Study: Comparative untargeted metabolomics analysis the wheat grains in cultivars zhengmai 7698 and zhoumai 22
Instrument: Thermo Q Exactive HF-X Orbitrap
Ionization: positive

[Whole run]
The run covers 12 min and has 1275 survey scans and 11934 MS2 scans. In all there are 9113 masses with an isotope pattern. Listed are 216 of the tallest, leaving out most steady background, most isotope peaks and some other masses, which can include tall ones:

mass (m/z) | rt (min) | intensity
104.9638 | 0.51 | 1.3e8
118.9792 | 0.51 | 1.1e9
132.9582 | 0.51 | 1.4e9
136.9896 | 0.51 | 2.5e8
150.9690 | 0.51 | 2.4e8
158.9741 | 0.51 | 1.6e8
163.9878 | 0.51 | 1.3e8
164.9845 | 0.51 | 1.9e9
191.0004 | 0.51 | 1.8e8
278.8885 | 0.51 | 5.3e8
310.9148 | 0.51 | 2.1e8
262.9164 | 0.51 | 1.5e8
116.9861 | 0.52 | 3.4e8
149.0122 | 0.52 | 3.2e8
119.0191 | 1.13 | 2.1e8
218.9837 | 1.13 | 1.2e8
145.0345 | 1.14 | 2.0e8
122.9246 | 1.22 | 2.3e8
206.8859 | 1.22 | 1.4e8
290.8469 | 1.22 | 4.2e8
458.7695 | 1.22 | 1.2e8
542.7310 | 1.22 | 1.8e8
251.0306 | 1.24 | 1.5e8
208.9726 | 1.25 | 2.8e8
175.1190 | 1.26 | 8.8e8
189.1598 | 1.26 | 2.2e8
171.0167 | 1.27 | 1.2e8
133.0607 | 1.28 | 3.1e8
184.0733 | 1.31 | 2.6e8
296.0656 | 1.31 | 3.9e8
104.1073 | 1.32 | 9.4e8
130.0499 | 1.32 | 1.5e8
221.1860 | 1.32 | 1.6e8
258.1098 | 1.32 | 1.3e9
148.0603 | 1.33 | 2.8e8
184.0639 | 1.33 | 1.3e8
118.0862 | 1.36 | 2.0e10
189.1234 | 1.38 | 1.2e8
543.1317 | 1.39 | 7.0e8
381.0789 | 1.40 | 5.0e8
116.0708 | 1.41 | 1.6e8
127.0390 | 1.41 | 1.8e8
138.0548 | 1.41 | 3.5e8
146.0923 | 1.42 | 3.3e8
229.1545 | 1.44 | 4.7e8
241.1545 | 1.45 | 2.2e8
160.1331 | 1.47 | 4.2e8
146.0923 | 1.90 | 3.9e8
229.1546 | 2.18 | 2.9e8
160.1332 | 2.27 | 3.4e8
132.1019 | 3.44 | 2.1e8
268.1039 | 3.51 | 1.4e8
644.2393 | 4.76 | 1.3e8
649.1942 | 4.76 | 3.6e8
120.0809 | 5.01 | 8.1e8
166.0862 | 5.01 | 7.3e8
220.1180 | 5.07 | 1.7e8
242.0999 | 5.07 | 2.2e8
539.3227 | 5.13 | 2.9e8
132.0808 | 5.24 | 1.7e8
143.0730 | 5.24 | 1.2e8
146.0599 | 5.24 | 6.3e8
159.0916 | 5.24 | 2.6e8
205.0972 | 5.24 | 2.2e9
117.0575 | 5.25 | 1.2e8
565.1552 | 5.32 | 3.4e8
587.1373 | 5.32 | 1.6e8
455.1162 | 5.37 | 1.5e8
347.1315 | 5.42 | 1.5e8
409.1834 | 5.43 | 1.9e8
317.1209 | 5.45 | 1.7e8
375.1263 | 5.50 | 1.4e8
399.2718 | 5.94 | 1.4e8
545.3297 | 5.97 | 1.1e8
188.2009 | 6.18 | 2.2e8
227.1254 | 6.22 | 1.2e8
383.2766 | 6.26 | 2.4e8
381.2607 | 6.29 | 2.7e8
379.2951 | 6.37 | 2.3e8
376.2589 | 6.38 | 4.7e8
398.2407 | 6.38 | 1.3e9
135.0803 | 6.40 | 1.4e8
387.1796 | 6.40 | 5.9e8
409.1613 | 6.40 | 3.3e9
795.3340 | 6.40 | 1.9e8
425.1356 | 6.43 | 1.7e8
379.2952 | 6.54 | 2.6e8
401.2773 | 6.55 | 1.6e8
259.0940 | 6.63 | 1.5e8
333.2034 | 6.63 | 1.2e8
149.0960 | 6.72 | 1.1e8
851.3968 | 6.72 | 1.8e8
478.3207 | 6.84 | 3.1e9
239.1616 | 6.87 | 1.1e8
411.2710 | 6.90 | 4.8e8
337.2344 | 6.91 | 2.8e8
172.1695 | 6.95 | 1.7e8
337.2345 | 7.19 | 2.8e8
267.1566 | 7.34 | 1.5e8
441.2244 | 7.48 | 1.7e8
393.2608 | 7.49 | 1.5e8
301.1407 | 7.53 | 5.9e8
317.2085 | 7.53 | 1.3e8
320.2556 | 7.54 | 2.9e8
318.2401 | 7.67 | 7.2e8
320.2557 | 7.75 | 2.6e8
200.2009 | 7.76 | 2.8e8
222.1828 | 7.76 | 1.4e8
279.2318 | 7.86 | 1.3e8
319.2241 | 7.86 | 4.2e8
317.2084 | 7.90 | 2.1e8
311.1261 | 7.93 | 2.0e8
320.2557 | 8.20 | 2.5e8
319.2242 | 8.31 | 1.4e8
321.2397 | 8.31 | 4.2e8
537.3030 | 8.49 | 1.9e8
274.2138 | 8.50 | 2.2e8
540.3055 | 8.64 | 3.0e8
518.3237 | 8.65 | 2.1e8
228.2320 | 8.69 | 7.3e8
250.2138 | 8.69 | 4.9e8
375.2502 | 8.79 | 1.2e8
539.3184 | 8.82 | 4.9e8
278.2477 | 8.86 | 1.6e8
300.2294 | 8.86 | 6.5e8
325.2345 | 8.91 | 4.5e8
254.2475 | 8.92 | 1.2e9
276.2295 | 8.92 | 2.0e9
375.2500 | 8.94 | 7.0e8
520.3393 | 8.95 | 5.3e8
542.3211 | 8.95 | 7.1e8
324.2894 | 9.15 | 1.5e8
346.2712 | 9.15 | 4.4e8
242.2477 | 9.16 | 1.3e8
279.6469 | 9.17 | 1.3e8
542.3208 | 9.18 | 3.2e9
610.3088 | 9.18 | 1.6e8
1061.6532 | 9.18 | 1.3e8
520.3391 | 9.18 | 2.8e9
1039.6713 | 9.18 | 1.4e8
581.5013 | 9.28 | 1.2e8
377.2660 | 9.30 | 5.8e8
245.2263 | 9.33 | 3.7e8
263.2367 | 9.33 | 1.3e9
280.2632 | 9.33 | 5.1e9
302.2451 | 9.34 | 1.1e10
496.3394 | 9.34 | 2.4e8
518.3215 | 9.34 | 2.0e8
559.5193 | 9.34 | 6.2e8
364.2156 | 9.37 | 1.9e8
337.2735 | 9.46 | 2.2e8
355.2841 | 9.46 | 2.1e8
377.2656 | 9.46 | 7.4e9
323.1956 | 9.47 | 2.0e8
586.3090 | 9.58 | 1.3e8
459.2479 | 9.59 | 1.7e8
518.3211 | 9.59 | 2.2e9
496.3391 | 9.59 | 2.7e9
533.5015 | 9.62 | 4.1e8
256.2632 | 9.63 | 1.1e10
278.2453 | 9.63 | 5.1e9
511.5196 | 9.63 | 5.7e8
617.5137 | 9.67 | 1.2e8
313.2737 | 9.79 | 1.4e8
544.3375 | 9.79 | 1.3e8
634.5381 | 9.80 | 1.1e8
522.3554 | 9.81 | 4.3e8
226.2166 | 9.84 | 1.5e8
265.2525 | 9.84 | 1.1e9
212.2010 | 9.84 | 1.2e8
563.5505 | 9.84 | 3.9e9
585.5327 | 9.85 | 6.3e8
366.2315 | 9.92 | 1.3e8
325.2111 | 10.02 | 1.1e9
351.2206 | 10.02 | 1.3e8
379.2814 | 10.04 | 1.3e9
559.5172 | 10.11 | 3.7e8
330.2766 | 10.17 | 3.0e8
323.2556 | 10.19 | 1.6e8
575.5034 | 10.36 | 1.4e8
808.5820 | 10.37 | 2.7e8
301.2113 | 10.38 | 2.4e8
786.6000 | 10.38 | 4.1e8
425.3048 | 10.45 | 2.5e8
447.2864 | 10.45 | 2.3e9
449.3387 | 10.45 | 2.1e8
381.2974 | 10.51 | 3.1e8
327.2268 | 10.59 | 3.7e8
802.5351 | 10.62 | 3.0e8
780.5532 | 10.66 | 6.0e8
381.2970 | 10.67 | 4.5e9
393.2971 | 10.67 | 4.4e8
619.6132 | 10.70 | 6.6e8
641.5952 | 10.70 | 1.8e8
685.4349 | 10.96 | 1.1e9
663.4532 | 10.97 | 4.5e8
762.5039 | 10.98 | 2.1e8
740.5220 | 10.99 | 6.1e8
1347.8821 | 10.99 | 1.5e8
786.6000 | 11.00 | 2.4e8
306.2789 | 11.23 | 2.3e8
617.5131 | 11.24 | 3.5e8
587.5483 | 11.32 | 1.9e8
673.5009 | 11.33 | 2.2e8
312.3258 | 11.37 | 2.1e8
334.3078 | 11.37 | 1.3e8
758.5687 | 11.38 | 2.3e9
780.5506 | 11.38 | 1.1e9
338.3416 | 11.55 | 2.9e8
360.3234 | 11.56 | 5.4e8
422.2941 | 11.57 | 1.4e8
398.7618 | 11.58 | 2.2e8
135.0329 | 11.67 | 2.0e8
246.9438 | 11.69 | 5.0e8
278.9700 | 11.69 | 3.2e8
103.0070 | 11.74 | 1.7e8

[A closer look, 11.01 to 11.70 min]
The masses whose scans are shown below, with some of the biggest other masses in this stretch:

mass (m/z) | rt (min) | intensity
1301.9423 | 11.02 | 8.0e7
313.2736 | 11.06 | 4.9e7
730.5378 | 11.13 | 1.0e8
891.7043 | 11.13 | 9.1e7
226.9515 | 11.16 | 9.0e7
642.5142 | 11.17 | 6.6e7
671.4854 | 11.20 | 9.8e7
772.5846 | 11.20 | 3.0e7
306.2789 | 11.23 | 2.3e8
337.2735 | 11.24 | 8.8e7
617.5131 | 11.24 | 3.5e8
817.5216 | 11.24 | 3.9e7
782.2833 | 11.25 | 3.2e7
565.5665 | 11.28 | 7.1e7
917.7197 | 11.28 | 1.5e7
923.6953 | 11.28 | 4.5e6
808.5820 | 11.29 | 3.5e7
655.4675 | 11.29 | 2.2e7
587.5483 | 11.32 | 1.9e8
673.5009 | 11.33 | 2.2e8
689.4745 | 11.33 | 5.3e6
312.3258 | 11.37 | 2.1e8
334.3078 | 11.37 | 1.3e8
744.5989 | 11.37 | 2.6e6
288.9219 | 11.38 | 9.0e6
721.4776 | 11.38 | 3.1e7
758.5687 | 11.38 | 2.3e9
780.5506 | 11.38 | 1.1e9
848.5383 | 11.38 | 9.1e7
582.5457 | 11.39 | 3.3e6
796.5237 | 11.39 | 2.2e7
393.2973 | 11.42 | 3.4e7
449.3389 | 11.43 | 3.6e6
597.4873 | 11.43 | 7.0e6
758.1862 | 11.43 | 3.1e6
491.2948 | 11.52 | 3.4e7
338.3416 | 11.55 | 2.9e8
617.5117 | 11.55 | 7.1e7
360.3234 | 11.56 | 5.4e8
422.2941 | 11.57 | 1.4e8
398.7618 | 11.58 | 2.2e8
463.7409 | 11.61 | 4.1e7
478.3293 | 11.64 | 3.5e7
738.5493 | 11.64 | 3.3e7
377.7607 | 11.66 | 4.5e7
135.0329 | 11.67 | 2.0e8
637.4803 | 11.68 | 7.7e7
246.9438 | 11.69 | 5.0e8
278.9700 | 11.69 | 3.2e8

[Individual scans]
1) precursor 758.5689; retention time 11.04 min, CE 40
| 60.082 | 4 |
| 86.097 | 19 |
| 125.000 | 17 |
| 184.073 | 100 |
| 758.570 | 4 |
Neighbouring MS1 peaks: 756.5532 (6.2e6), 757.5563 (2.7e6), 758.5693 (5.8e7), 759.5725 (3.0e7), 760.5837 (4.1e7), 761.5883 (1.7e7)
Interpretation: Fragments are those of a phosphatidylcholine. Mass fits PC 34:2, C42H80NO8P, as [M+H]+.
Peak formulas, by exact mass:
- 86.097 C5H12N+
- 125.000 C2H6O4P+
- 184.073 C5H15NO4P+
- 758.570 C42H81NO8P+ precursor

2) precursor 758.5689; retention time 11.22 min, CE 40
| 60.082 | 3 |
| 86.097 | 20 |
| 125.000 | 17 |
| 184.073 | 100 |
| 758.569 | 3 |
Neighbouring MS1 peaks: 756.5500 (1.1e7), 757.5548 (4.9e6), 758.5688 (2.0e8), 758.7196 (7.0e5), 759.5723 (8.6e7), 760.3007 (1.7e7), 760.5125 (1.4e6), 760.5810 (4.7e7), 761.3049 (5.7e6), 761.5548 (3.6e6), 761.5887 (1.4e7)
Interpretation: Lipid: PC 34:2 (C42H80NO8P, [M+H]+).
Peak formulas, by exact mass:
- 86.097 C5H12N+
- 125.000 C2H6O4P+
- 184.073 C5H15NO4P+
- 758.569 C42H81NO8P+ precursor

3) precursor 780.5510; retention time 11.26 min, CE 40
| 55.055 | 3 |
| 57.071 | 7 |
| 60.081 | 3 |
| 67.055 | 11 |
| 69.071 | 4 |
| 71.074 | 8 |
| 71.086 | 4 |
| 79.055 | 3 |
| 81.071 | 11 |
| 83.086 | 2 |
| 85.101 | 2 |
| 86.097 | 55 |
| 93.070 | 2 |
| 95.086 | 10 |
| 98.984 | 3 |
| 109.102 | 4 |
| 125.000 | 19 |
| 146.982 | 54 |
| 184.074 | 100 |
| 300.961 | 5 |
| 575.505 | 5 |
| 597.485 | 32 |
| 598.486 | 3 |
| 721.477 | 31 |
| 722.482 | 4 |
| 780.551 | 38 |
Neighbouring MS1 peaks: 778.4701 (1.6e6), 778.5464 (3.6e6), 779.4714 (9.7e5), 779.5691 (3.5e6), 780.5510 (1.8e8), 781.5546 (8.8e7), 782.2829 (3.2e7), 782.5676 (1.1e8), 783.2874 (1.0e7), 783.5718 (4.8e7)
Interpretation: This mass peaks at the same time as that of scan 1, and together they fit one molecule, C42H80NO8P, as [M+H]+ there and [M+Na]+ here. So this ion is probably C42H80NNaO8P+.
Peak formulas, by exact mass:
- 57.071 C4H9+
- 67.055 C5H7+
- 69.071 C5H9+
- 71.086 C5H11+
- 81.071 C6H9+
- 86.097 C5H12N+
- 95.086 C7H11+
- 109.102 C8H13+
- 146.982 C2H5NaO4P+
- 721.477 C39H71NaO8P+
- 780.551 C42H80NNaO8P+ precursor

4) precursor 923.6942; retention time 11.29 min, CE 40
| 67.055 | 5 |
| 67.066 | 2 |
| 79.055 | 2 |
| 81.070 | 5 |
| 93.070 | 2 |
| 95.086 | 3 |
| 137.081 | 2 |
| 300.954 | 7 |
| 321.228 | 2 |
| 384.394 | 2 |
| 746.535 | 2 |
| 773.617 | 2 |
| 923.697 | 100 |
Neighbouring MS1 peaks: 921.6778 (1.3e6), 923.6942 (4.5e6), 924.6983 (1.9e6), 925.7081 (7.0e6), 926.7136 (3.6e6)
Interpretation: Best ion formula, uncertain: C55H96NaO9+. The call may need more than this one scan. (p = 0.72).
Peak formulas, by exact mass:
- 67.055 C5H7+
- 79.055 C6H7+
- 81.070 C6H9+
- 93.070 C7H9+
- 95.086 C7H11+
- 137.081 C5H13O4+
- 321.228 C16H33O6+
- 923.697 C55H96NaO9+ precursor

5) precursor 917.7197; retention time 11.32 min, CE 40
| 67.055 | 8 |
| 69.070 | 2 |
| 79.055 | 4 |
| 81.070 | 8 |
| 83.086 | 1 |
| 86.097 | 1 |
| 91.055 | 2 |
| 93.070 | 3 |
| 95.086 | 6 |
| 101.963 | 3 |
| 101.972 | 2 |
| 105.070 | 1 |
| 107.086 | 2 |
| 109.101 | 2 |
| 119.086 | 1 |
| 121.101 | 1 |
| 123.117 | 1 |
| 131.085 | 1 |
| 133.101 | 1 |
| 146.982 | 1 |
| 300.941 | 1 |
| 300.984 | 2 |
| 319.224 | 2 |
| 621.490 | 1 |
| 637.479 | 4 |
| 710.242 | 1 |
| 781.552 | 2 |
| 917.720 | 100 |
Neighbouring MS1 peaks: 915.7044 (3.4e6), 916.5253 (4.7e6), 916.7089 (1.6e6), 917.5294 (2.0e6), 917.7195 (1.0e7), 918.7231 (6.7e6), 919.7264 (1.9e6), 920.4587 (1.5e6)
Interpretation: Best ion formula, uncertain: C57H98NaO7+.
Peak formulas, by exact mass:
- 67.055 C5H7+
- 69.070 C5H9+
- 79.055 C6H7+
- 81.070 C6H9+
- 83.086 C6H11+
- 91.055 C7H7+
- 93.070 C7H9+
- 95.086 C7H11+
- 105.070 C8H9+
- 107.086 C8H11+
- 109.101 C8H13+
- 119.086 C9H11+
- 121.101 C9H13+
- 123.117 C9H15+
- 131.085 C10H11+
- 133.101 C10H13+
- 319.224 C18H32NaO3+
- 621.490 C41H65O4+
- 917.720 C57H98NaO7+ precursor

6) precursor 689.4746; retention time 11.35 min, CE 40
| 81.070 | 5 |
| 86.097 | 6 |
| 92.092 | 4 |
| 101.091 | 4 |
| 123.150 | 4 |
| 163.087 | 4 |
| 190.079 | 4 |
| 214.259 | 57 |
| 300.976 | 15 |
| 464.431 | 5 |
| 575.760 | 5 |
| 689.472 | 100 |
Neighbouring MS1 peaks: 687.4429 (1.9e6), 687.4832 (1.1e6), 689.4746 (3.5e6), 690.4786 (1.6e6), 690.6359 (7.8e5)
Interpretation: Small ions: 86.097 C5H12N+, 81.070 C6H9+.

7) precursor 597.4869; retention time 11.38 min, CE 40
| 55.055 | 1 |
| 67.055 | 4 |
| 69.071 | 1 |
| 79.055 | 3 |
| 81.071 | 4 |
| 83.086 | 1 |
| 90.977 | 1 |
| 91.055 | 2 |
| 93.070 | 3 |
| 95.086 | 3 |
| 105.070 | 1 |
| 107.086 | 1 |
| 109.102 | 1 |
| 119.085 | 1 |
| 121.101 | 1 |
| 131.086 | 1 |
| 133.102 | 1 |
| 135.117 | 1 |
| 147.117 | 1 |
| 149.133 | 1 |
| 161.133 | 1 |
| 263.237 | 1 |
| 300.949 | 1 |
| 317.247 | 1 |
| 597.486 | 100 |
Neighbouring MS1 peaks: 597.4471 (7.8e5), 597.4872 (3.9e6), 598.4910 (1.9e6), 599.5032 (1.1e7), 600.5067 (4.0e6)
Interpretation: Small ions: 161.133 C12H17+, 149.133 C11H17+, 147.117 C11H15+, 135.117 C10H15+, 133.102 C10H13+, 131.086 C10H11+, 121.101 C9H13+, 119.085 C9H11+, 109.102 C8H13+, 107.086 C8H11+, 105.070 C8H9+, 95.086 C7H11+, 93.070 C7H9+, 91.055 C7H7+, 83.086 C6H11+, 81.071 C6H9+, 79.055 C6H7+, 69.071 C5H9+, 67.055 C5H7+, 55.055 C4H7+. Possible markers: 91.055 (benzyl or tropylium).

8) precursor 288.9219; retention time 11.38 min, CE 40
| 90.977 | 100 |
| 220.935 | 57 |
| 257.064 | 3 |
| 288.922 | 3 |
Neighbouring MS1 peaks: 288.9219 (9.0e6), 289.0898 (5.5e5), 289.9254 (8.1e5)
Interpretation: Likely inorganic or metal-containing ion. (p = 0.65)

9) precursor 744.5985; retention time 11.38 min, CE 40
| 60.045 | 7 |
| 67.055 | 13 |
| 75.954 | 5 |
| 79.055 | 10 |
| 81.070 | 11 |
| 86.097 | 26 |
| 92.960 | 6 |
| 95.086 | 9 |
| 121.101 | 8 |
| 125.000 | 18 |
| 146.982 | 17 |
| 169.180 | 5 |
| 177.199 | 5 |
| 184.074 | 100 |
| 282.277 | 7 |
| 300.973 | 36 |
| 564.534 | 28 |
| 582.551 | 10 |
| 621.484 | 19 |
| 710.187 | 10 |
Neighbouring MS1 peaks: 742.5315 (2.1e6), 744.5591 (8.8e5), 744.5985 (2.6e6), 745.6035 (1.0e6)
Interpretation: Small ions: 121.101 C9H13+, 95.086 C7H11+, 86.097 C5H12N+, 81.070 C6H9+, 79.055 C6H7+, 67.055 C5H7+, 60.045 C2H6NO+.

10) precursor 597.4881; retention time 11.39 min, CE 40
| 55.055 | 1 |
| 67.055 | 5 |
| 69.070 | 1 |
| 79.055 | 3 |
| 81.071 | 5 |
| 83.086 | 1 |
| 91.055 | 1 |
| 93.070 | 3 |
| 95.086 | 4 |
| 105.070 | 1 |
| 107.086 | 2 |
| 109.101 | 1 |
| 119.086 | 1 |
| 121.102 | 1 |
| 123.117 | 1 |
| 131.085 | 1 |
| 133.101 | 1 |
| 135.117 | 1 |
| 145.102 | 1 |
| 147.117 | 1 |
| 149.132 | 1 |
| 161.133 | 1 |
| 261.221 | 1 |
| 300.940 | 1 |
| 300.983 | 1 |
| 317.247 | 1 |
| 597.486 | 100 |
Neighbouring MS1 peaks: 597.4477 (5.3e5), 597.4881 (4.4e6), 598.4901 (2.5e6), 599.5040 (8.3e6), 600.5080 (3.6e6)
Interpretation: Small ions: 161.133 C12H17+, 147.117 C11H15+, 145.102 C11H13+, 133.101 C10H13+, 131.085 C10H11+, 123.117 C9H15+, 121.102 C9H13+, 119.086 C9H11+, 109.101 C8H13+, 107.086 C8H11+, 105.070 C8H9+, 95.086 C7H11+, 93.070 C7H9+, 91.055 C7H7+, 83.086 C6H11+, 81.071 C6H9+, 79.055 C6H7+, 69.070 C5H9+, 67.055 C5H7+, 55.055 C4H7+. Possible markers: 91.055 (benzyl or tropylium).

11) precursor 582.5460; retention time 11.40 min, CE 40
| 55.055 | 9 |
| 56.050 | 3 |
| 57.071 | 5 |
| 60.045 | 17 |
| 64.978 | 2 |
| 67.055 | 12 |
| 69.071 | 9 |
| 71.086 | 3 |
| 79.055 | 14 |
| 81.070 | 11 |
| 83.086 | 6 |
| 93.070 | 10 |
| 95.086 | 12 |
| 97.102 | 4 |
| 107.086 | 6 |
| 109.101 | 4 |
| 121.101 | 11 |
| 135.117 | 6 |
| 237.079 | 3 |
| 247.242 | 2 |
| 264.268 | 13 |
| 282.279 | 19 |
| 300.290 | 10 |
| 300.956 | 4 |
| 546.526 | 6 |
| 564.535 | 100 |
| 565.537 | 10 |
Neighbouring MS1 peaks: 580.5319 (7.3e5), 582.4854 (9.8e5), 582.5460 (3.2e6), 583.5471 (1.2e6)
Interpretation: Likely formula C36H71NO4 ([M+H]+, ion C36H72NO4+). (p = 0.97).
Peak formulas, by exact mass:
- 55.055 C4H7+
- 57.071 C4H9+
- 60.045 C2H6NO+
- 67.055 C5H7+
- 69.071 C5H9+
- 79.055 C6H7+
- 81.070 C6H9+
- 83.086 C6H11+
- 93.070 C7H9+
- 95.086 C7H11+
- 107.086 C8H11+
- 121.101 C9H13+
- 135.117 C10H15+
- 282.279 C18H36NO+
- 300.290 C18H38NO2+
- 546.526 C36H68NO2+
- 564.535 C36H70NO3+

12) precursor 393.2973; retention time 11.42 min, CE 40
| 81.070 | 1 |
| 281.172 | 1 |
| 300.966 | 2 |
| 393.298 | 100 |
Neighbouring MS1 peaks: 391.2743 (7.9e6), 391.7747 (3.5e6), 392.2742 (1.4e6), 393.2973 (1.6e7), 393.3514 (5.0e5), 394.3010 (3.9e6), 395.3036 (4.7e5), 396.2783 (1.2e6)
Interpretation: Best ion formula, uncertain: C22H42NaO4+. (p = 0.54).
Peak formulas, by exact mass:
- 81.070 C6H9+
- 281.172 C14H26NaO4+
- 393.298 C22H42NaO4+ precursor

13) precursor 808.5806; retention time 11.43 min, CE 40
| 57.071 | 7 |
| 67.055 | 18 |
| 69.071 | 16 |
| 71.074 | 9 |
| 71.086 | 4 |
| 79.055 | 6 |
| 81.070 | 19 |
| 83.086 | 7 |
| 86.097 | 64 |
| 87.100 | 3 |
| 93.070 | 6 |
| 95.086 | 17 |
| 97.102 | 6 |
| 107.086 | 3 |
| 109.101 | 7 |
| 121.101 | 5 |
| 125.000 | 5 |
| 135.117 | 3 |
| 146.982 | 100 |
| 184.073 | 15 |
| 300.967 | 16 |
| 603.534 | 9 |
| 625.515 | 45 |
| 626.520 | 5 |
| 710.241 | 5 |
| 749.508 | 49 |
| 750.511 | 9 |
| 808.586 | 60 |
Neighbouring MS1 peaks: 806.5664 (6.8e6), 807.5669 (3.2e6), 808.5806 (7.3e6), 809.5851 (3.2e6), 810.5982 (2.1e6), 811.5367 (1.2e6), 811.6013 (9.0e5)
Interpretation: Likely formula C44H84NO8P ([M+Na]+, ion C44H84NNaO8P+). (p = 0.74). Likely class: Glycerophospholipids.
Peak formulas, by exact mass:
- 57.071 C4H9+
- 67.055 C5H7+
- 69.071 C5H9+
- 71.086 C5H11+
- 79.055 C6H7+
- 81.070 C6H9+
- 83.086 C6H11+
- 86.097 C5H12N+
- 93.070 C7H9+
- 95.086 C7H11+
- 97.102 C7H13+
- 109.101 C8H13+
- 121.101 C9H13+
- 146.982 C2H5NaO4P+
- 603.534 C37H72NaO4+
- 749.508 C41H75NaO8P+
- 808.586 C44H84NNaO8P+ precursor

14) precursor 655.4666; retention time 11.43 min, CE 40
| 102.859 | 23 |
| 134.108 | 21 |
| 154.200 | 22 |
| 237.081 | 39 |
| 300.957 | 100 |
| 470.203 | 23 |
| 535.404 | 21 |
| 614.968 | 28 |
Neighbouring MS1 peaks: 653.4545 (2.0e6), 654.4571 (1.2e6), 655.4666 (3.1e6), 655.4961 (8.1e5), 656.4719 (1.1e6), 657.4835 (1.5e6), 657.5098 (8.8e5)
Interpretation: Best ion formula, uncertain: C39H68KO5+. This ion alone may not settle the call.

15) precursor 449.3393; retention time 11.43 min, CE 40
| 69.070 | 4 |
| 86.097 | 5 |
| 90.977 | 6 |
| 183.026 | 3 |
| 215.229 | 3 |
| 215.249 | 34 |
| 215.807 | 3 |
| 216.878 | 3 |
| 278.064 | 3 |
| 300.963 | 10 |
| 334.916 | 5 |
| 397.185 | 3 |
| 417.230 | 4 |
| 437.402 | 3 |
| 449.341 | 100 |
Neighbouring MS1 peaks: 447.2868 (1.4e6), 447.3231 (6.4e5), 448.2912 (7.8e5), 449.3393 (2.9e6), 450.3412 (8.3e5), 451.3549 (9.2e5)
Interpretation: Small ions: 86.097 C5H12N+, 69.070 C5H9+.

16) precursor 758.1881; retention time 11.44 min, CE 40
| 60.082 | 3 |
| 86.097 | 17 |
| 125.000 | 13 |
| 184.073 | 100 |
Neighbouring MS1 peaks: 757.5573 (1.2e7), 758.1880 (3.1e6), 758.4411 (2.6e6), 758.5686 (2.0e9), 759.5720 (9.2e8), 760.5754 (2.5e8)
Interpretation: Small ions: 86.097 C5H12N+. Ranked ion formulas (unconfirmed): C28H41NO21P+ 0.31. The spectrum may be mixed.

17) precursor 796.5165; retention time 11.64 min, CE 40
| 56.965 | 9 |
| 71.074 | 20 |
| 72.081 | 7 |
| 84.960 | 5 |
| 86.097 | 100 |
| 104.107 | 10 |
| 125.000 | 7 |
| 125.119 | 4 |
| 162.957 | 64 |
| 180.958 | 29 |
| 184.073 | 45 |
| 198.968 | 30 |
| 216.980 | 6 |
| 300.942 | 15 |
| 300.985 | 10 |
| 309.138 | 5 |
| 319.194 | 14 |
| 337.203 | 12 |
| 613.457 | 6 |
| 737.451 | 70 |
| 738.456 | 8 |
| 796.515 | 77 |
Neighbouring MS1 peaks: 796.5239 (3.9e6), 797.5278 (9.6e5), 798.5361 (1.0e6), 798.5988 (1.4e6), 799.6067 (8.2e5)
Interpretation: This mass peaks at the same time as that of scan 1, and the two masses fit one molecule, C42H80NO8P, as [M+H]+ there and [M+K]+ here. Without that clue: Small ions: 104.107 C5H14NO+, 86.097 C5H12N+, 72.081 C4H10N+.

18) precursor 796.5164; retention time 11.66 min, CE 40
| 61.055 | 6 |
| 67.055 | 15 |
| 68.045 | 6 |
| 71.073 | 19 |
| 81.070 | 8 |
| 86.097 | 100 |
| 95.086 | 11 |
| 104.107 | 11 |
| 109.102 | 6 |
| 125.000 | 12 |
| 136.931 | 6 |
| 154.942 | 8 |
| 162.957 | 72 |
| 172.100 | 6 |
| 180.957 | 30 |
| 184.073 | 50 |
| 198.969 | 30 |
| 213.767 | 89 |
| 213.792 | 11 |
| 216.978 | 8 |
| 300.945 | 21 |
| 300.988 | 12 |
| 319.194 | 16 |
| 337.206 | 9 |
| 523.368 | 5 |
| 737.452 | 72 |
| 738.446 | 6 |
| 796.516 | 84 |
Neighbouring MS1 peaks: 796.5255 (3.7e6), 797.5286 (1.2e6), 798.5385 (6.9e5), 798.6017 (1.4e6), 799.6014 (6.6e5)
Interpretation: This mass peaks at the same time as that of scan 1, and the two masses fit one molecule, C42H80NO8P, as [M+H]+ there and [M+K]+ here. Going by this scan only: Small ions: 109.102 C8H13+, 104.107 C5H14NO+, 95.086 C7H11+, 86.097 C5H12N+, 81.070 C6H9+, 67.055 C5H7+.

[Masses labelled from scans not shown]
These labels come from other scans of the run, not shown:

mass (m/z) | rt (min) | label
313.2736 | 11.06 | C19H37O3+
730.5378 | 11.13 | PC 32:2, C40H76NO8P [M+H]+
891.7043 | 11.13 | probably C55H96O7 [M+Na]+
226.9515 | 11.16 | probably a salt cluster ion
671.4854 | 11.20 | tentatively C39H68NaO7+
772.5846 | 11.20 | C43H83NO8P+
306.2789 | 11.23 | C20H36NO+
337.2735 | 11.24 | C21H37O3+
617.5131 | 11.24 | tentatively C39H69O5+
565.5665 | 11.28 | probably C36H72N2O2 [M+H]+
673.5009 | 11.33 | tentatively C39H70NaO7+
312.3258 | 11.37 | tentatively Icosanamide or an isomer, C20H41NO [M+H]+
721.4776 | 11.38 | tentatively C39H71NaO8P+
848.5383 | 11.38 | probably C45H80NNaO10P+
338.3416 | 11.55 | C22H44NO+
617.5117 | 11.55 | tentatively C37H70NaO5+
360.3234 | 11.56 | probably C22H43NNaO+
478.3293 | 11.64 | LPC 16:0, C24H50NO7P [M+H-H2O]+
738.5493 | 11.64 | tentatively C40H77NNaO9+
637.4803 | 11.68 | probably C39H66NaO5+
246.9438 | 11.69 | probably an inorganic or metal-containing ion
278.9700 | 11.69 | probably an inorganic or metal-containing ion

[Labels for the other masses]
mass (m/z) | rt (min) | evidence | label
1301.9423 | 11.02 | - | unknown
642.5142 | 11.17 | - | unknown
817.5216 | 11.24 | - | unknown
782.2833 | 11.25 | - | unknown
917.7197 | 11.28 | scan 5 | tentatively C57H98NaO7+
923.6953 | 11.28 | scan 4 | tentatively C55H96NaO9+
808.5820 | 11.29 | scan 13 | probably C44H84NO8P [M+Na]+
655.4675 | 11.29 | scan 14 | tentatively C39H68KO5+
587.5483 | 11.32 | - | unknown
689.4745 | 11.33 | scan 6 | unknown
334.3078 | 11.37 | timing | probably [M+Na]+ of the molecule that gives 312.3258 (tentatively Icosanamide or an isomer)
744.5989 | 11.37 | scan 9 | unknown
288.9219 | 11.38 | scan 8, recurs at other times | probably an inorganic or metal-containing ion (perhaps background, or a peak's tail)
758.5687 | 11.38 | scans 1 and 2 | PC 34:2, C42H80NO8P [M+H]+
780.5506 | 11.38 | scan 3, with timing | probably [M+Na]+ of the molecule that gives 758.5687 (PC 34:2)
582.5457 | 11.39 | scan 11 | probably C36H71NO4 [M+H]+
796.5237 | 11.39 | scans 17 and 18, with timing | probably [M+K]+ of the molecule that gives 758.5687 (PC 34:2)
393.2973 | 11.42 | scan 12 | tentatively C22H42NaO4+
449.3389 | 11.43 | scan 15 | unknown
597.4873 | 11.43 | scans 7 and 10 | unknown
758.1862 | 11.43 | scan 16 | unknown
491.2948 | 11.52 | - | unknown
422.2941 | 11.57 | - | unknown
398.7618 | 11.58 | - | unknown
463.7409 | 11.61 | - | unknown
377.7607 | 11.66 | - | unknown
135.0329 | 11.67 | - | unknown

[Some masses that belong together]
- At 11.37 min, 2 masses probably come from one molecule, tentatively Icosanamide or an isomer (C20H41NO): 312.3258 [M+H]+ and 334.3078 [M+Na]+.
- At 11.38 min, 3 masses probably come from one molecule, PC 34:2 (C42H80NO8P): 758.5687 [M+H]+, 780.5506 [M+Na]+ and 796.5237 [M+K]+.